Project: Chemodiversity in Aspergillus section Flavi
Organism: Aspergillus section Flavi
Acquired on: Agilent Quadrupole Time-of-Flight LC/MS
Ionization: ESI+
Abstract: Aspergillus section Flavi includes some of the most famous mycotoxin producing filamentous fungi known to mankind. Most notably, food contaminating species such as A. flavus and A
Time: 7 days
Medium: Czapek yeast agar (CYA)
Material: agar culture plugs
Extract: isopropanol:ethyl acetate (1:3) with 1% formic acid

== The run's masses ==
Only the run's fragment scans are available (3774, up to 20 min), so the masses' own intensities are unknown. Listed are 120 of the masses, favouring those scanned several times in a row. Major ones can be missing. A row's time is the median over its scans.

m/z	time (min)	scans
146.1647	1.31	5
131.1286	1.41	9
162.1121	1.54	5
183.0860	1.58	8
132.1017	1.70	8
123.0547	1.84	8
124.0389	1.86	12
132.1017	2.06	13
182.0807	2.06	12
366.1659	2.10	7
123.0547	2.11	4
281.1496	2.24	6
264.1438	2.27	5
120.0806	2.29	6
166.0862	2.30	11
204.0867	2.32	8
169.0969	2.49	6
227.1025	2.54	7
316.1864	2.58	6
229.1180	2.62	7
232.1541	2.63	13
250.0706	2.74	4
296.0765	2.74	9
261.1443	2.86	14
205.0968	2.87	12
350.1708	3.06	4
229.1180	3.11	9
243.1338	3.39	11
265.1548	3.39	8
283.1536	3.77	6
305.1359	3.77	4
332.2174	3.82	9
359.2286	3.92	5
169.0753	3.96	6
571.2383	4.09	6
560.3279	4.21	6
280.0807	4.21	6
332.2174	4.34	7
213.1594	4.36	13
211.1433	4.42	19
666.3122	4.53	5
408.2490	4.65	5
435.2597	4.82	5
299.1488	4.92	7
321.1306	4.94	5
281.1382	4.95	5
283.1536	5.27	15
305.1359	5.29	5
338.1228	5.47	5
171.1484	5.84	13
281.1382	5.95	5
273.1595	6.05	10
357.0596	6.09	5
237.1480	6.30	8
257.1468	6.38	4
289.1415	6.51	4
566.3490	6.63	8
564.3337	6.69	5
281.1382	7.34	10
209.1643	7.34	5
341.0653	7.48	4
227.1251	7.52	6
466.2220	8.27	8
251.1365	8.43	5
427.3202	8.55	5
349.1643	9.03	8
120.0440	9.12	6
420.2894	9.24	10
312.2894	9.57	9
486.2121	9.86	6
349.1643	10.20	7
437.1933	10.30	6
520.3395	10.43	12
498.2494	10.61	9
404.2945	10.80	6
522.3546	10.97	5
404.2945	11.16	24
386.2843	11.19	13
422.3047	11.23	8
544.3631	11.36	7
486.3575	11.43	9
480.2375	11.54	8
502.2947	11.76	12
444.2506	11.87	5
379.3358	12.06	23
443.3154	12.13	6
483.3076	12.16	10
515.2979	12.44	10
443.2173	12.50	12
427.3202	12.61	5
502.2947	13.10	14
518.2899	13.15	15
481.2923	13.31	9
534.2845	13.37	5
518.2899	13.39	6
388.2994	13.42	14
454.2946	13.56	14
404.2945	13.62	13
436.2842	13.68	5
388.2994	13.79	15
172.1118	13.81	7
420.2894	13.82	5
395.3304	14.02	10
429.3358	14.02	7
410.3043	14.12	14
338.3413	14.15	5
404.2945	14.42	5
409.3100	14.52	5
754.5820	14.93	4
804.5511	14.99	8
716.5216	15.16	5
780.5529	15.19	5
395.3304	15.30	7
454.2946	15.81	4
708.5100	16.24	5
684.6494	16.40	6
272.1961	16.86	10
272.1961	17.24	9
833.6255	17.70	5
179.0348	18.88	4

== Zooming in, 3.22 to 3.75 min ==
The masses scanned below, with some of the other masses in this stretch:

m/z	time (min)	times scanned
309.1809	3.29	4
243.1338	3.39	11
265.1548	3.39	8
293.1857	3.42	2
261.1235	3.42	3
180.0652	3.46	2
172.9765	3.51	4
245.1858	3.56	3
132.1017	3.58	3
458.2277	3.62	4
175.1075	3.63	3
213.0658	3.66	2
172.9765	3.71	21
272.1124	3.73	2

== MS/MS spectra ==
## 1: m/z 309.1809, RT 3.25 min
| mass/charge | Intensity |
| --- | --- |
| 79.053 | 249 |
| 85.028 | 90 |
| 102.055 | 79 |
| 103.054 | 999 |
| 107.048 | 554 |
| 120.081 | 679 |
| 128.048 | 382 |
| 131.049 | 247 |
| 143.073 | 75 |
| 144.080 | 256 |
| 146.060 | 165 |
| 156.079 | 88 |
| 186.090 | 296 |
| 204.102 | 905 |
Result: Tentative composition C16H25N2O4+. Confidence 0.90.
Possible structures for C16H25N2O4 [M]+ (probability): C[N+](C)(C)CC(O)CC(=O)NC(Cc1ccccc1)C(=O)O (in silico), p=0.22; not listed, p=0.78
Annotated peaks: 79.053 = C6H7+; 85.028 = C4H5O2+; 102.055 = C4H8NO2+; 103.054 = C8H7+; 107.048 = C7H7O+; 120.081 = C8H10N+; 131.049 = C9H7O+; 144.080 = C10H10N+; 146.060 = C9H8NO+; 204.102 = C12H14NO2+

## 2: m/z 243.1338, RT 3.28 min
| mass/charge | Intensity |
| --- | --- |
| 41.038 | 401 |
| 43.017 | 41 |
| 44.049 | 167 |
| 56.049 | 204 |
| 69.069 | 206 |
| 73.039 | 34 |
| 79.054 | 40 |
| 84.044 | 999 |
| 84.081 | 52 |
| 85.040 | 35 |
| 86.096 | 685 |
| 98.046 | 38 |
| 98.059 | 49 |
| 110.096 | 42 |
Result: C11H19N2O4+; most likely C11H18N2O4 as [M+H]+. No structure assigned. Confidence 0.71. Likely class: Carboxylic acids and derivatives.
Possible structures (probability): Pyroglutamylleucine, CC(C)CC(NC(=O)C1CCC(=O)N1)C(=O)O as [M+H]+, p=0.16; CC(C)CC1NC(=O)C(CCC(=O)O)NC1=O as [M+H]+, p=0.04; Glu-Leu, CC(C)CC(NC(=O)C(N)CCC(=O)O)C(=O)O as [M+H-H2O]+, p=0.03; not listed, p=0.77
Annotated peaks: 41.038 = C3H5+; 43.017 = C2H3O+; 44.049 = C2H6N+; 56.049 = C3H6N+; 69.069 = C5H9+; 79.054 = C6H7+; 84.044 = C4H6NO+; 84.081 = C5H10N+; 86.096 = C5H12N+; 98.059 = C5H8NO+; 110.096 = C7H12N+

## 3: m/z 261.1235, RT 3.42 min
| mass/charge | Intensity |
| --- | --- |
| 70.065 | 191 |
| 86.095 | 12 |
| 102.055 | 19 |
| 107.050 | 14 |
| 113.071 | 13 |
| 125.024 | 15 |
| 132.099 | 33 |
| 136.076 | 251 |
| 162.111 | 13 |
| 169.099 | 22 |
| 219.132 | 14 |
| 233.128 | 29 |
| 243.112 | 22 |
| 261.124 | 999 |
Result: Ion formula C14H17N2O3+; adduct and structure open. A better scan would help confirm this.

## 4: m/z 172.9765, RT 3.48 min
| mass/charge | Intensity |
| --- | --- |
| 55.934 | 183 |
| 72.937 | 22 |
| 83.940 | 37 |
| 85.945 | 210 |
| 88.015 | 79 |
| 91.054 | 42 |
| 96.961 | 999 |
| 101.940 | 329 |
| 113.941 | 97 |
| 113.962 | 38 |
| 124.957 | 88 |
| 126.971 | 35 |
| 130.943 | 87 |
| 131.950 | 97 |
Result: Likely inorganic or metal-containing ion. Confidence 0.80.

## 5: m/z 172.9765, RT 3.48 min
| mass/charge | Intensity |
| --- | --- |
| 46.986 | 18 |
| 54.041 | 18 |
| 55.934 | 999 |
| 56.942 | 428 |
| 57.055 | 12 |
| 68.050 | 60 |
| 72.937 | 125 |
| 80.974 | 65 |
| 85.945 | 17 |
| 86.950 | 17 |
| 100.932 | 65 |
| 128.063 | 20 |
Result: Likely inorganic or metal-containing ion. Confidence 0.80.

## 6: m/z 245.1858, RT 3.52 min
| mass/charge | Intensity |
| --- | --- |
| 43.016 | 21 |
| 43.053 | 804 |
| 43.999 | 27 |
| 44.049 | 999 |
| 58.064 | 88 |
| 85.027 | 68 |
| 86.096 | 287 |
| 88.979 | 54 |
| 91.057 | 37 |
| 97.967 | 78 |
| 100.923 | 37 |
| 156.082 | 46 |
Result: Tentatively Leucylleucine, CC(C)CC(N)C(=O)NC(CC(C)C)C(=O)O or a related isomer (C12H24N2O3, [M+H]+). Confidence 0.68. Likely class: Carboxylic acids and derivatives.
Annotated peaks: 43.053 = C3H7+; 44.049 = C2H6N+; 58.064 = C3H8N+; 85.027 = C4H5O2+; 86.096 = C5H12N+

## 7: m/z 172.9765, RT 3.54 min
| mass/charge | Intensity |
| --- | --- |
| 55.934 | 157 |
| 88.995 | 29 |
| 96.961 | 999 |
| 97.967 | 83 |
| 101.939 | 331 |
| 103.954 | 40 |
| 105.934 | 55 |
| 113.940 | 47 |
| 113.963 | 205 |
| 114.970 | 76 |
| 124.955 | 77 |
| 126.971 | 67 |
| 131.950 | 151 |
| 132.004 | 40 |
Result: Likely inorganic or metal-containing ion. Confidence 0.80.

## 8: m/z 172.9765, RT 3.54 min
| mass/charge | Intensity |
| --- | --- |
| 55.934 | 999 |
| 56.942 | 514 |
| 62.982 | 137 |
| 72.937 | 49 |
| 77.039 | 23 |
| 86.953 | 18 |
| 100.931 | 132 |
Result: Likely inorganic or metal-containing ion. Confidence 0.80.

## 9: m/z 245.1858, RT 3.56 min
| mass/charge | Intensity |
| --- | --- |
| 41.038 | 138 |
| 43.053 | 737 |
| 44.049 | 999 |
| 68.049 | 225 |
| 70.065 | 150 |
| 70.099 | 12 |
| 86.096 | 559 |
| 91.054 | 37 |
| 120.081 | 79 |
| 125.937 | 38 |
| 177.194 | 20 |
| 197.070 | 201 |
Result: Tentatively Leucylleucine, CC(C)CC(N)C(=O)NC(CC(C)C)C(=O)O or a related isomer (C12H24N2O3, [M+H]+). Confidence 0.68. Likely class: Carboxylic acids and derivatives.
Annotated peaks: 41.038 = C3H5+; 43.053 = C3H7+; 44.049 = C2H6N+; 68.049 = C4H6N+; 70.065 = C4H8N+; 86.096 = C5H12N+; 120.081 = C8H10N+

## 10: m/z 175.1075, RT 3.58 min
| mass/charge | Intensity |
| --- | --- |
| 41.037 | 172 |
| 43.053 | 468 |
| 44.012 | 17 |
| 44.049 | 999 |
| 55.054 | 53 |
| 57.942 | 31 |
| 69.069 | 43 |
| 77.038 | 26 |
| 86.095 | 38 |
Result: C7H15N2O3+; most likely C7H14N2O3 as [M+H]+. No structure assigned. Confidence 0.99. Likely class: Carboxylic acids and derivatives.
Possible structures for C7H14N2O3 [M+H]+ (probability): CC(C)CC(NC(N)=O)C(=O)O, p=0.12; carbamoyl (2S)-2-amino-4-methylpentanoate, CC(C)CC(N)C(=O)OC(N)=O, p=0.06; not listed, p=0.82
Annotated peaks: 43.053 = C3H7+; 44.049 = C2H6N+; 55.054 = C4H7+; 69.069 = C5H9+

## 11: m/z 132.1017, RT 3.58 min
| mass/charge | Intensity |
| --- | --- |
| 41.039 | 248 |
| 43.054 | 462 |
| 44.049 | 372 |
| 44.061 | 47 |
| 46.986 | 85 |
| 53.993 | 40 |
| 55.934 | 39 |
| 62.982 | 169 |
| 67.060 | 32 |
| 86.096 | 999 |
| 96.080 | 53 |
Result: Tentatively Isoleucine, CCC(C)C(N)C(=O)O or a related isomer (C6H13NO2, [M+H]+). Confidence 0.63. Likely class: Carboxylic acids and derivatives.
Annotated peaks: 41.039 = C3H5+; 43.054 = C3H7+; 44.049 = C2H6N+; 86.096 = C5H12N+; 96.080 = C6H10N+

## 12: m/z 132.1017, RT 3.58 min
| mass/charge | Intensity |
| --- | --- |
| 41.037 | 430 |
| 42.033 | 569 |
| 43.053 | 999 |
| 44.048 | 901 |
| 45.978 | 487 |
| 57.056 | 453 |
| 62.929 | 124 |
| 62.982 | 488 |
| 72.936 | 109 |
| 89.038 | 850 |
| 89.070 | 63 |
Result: Ion formula C6H14NO2+; adduct and structure open. A better scan would help confirm this.

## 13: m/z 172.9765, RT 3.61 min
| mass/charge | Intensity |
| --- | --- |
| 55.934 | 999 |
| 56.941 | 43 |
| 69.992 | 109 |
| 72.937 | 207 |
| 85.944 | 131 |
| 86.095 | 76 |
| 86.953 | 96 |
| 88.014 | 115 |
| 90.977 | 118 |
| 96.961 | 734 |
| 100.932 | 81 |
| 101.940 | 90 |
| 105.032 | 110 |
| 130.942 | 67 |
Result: Likely inorganic or metal-containing ion. Confidence 0.80.

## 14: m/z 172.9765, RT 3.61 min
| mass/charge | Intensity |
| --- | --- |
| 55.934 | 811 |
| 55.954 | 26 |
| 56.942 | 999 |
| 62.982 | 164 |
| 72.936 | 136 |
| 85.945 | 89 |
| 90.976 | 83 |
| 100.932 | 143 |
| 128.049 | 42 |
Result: Likely inorganic or metal-containing ion. Confidence 0.80.

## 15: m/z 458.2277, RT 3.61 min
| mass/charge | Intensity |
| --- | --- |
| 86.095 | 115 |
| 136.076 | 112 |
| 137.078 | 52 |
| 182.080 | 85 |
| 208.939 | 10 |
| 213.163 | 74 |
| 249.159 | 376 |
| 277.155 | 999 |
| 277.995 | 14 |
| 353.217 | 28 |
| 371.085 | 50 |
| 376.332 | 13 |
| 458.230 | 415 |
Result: Tentatively Tyr-Leu-Tyr, CC(C)CC(NC(=O)C(N)Cc1ccc(O)cc1)C(=O)NC(Cc1ccc(O)cc1)C(=O)O or a related isomer (C24H31N3O6, [M+H]+). Confidence 0.52.
Possible structures for C24H31N3O6 [M+H]+ (probability): Tyr-Leu-Tyr, CC(C)CC(NC(=O)C(N)Cc1ccc(O)cc1)C(=O)NC(Cc1ccc(O)cc1)C(=O)O, p=0.18; Tyr-Ile-Tyr, CCC(C)C(NC(=O)C(N)Cc1ccc(O)cc1)C(=O)NC(Cc1ccc(O)cc1)C(=O)O, p=0.07; Leu-Tyr-Tyr, CC(C)CC(N)C(=O)NC(Cc1ccc(O)cc1)C(=O)NC(Cc1ccc(O)cc1)C(=O)O, p=0.07; Ile-Tyr-Tyr, CCC(C)C(N)C(=O)NC(Cc1ccc(O)cc1)C(=O)NC(Cc1ccc(O)cc1)C(=O)O, p=0.04; not listed, p=0.64
Annotated peaks: 86.095 = C5H12N+; 136.076 = C8H10NO+; 182.080 = C9H12NO3+; 213.163 = C16H21+; 249.159 = C14H21N2O2+; 277.155 = C15H21N2O3+; 458.230 = C24H32N3O6+ (precursor)

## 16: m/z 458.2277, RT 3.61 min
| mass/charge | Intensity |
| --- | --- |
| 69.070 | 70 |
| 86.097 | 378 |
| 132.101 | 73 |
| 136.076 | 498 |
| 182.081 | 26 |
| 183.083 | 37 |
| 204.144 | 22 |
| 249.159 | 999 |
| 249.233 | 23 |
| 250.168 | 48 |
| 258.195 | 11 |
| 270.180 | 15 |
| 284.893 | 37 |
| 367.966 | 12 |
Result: C24H32N3O6+; most likely C24H31N3O6 as [M+H]+. No structure assigned. Confidence 0.96. Likely class: Polypeptides.
Possible structures for C24H31N3O6 [M+H]+ (probability): Tyr-Leu-Tyr, CC(C)CC(NC(=O)C(N)Cc1ccc(O)cc1)C(=O)NC(Cc1ccc(O)cc1)C(=O)O, p=0.45; not listed, p=0.55
Annotated peaks: 69.070 = C5H9+; 86.097 = C5H12N+; 132.101 = C6H14NO2+; 136.076 = C8H10NO+; 249.159 = C14H21N2O2+

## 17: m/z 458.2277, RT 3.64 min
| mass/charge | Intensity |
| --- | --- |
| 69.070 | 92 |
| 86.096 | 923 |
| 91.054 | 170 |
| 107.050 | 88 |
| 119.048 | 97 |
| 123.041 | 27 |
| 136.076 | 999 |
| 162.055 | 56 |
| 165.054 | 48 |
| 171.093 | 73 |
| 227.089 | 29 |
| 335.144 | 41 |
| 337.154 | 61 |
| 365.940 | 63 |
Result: Tentatively Ile-Tyr-Tyr, CCC(C)C(N)C(=O)NC(Cc1ccc(O)cc1)C(=O)NC(Cc1ccc(O)cc1)C(=O)O or a related isomer (C24H31N3O6, [M+H]+). Confidence 0.52. Likely class: Polypeptides.
Possible structures for C24H31N3O6 [M+H]+ (probability): Ile-Tyr-Tyr, CCC(C)C(N)C(=O)NC(Cc1ccc(O)cc1)C(=O)NC(Cc1ccc(O)cc1)C(=O)O, p=0.13; Tyr-Ile-Tyr, CCC(C)C(NC(=O)C(N)Cc1ccc(O)cc1)C(=O)NC(Cc1ccc(O)cc1)C(=O)O, p=0.09; not listed, p=0.78
Annotated peaks: 69.070 = C5H9+; 86.096 = C5H12N+; 91.054 = C7H7+; 107.050 = C7H7O+; 136.076 = C8H10NO+; 162.055 = C9H8NO2+; 165.054 = C9H9O3+; 337.154 = C20H21N2O3+

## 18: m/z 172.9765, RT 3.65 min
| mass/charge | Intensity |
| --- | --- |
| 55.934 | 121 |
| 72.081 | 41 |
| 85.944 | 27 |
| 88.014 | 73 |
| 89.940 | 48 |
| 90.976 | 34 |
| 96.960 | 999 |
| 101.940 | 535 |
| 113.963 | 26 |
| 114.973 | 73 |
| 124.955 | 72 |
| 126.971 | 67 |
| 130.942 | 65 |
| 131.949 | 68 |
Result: Likely inorganic or metal-containing ion. Confidence 0.80.

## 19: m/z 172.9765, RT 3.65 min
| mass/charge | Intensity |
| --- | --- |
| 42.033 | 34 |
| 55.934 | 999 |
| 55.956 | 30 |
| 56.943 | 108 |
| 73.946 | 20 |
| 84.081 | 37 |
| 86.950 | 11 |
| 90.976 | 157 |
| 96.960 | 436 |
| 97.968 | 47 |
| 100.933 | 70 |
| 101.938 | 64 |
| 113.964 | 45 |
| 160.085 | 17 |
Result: Likely inorganic or metal-containing ion. Confidence 0.80.

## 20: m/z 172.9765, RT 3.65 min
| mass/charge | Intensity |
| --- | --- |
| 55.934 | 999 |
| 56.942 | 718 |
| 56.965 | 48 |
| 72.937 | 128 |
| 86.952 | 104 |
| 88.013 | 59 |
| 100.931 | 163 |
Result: Likely inorganic or metal-containing ion. Confidence 0.80.

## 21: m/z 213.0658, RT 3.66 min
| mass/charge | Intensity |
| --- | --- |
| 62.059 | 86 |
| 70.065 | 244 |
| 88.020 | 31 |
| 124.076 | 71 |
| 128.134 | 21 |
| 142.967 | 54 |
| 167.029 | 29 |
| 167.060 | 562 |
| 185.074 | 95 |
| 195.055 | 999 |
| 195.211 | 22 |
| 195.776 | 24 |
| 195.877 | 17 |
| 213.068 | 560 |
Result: Neutral losses: H2O to 195.055, CH2O2 to 167.060. Candidate ion formulas, none certain: C12H9N2O2+, score 0.97. The first would be C12H8N2O2 as [M+H]+. If C12H9N2O2+: peaks explained: 195.055 C12H7N2O+, 167.060 C11H7N2+.

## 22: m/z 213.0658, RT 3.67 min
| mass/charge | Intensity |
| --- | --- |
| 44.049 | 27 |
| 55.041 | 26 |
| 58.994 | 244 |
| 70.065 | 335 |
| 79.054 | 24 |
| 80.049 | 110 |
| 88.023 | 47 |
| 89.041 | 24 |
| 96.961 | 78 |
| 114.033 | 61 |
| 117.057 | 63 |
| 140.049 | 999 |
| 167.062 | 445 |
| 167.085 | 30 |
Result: C12H9N2O2+; most likely C12H8N2O2 as [M+H]+. No structure assigned.

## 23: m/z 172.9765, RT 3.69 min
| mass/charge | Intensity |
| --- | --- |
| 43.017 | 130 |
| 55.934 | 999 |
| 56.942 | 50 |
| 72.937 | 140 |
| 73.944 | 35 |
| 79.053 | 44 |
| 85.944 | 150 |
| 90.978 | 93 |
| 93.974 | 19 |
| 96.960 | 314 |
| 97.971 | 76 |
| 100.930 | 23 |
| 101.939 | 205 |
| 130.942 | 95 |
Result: Likely inorganic or metal-containing ion. Confidence 0.80.

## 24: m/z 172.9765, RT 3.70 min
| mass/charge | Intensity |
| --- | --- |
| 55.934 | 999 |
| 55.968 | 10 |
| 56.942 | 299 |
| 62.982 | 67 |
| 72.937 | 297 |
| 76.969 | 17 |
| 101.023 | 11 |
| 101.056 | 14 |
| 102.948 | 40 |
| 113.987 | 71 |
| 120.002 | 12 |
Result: Likely inorganic or metal-containing ion. Confidence 0.80.

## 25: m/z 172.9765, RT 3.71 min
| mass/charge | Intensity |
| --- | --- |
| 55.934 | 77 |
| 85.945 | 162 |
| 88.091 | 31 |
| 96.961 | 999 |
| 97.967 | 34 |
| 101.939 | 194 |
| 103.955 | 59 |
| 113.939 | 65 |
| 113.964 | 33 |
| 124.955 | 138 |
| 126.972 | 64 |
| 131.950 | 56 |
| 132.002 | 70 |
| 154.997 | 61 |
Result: Likely inorganic or metal-containing ion. Confidence 0.80.

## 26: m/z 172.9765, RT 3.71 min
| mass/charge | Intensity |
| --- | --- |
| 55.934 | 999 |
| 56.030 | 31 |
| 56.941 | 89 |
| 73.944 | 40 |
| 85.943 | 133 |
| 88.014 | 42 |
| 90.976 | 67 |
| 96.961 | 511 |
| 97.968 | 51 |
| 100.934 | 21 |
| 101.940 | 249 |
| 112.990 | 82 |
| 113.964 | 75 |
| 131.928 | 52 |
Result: Likely inorganic or metal-containing ion. Confidence 0.80.

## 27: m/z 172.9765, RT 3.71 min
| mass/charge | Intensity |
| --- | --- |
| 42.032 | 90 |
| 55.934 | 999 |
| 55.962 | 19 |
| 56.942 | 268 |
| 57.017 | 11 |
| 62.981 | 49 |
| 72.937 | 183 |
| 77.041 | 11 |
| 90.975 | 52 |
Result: Likely inorganic or metal-containing ion. Confidence 0.80.

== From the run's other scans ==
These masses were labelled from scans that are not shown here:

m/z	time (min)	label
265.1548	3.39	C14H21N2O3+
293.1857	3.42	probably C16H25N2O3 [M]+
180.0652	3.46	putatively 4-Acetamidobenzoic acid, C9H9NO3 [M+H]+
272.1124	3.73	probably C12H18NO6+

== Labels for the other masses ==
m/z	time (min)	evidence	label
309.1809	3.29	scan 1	tentatively C16H25N2O4+
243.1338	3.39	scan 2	probably C11H18N2O4 [M+H]+
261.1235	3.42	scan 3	probably C14H17N2O3+
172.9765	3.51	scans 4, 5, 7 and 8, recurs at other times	probably an inorganic or metal-containing ion (perhaps background, or a peak's tail)
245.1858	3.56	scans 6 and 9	tentatively Leucylleucine or an isomer, C12H24N2O3 [M+H]+
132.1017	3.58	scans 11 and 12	tentatively Isoleucine or an isomer, C6H13NO2 [M+H]+
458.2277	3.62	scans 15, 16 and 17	tentatively Tyr-Leu-Tyr or an isomer, C24H31N3O6 [M+H]+
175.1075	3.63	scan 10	probably C7H14N2O3 [M+H]+
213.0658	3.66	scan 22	probably C12H8N2O2 [M+H]+
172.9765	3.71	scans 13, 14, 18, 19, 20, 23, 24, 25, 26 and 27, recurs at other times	probably an inorganic or metal-containing ion (perhaps background, or a peak's tail)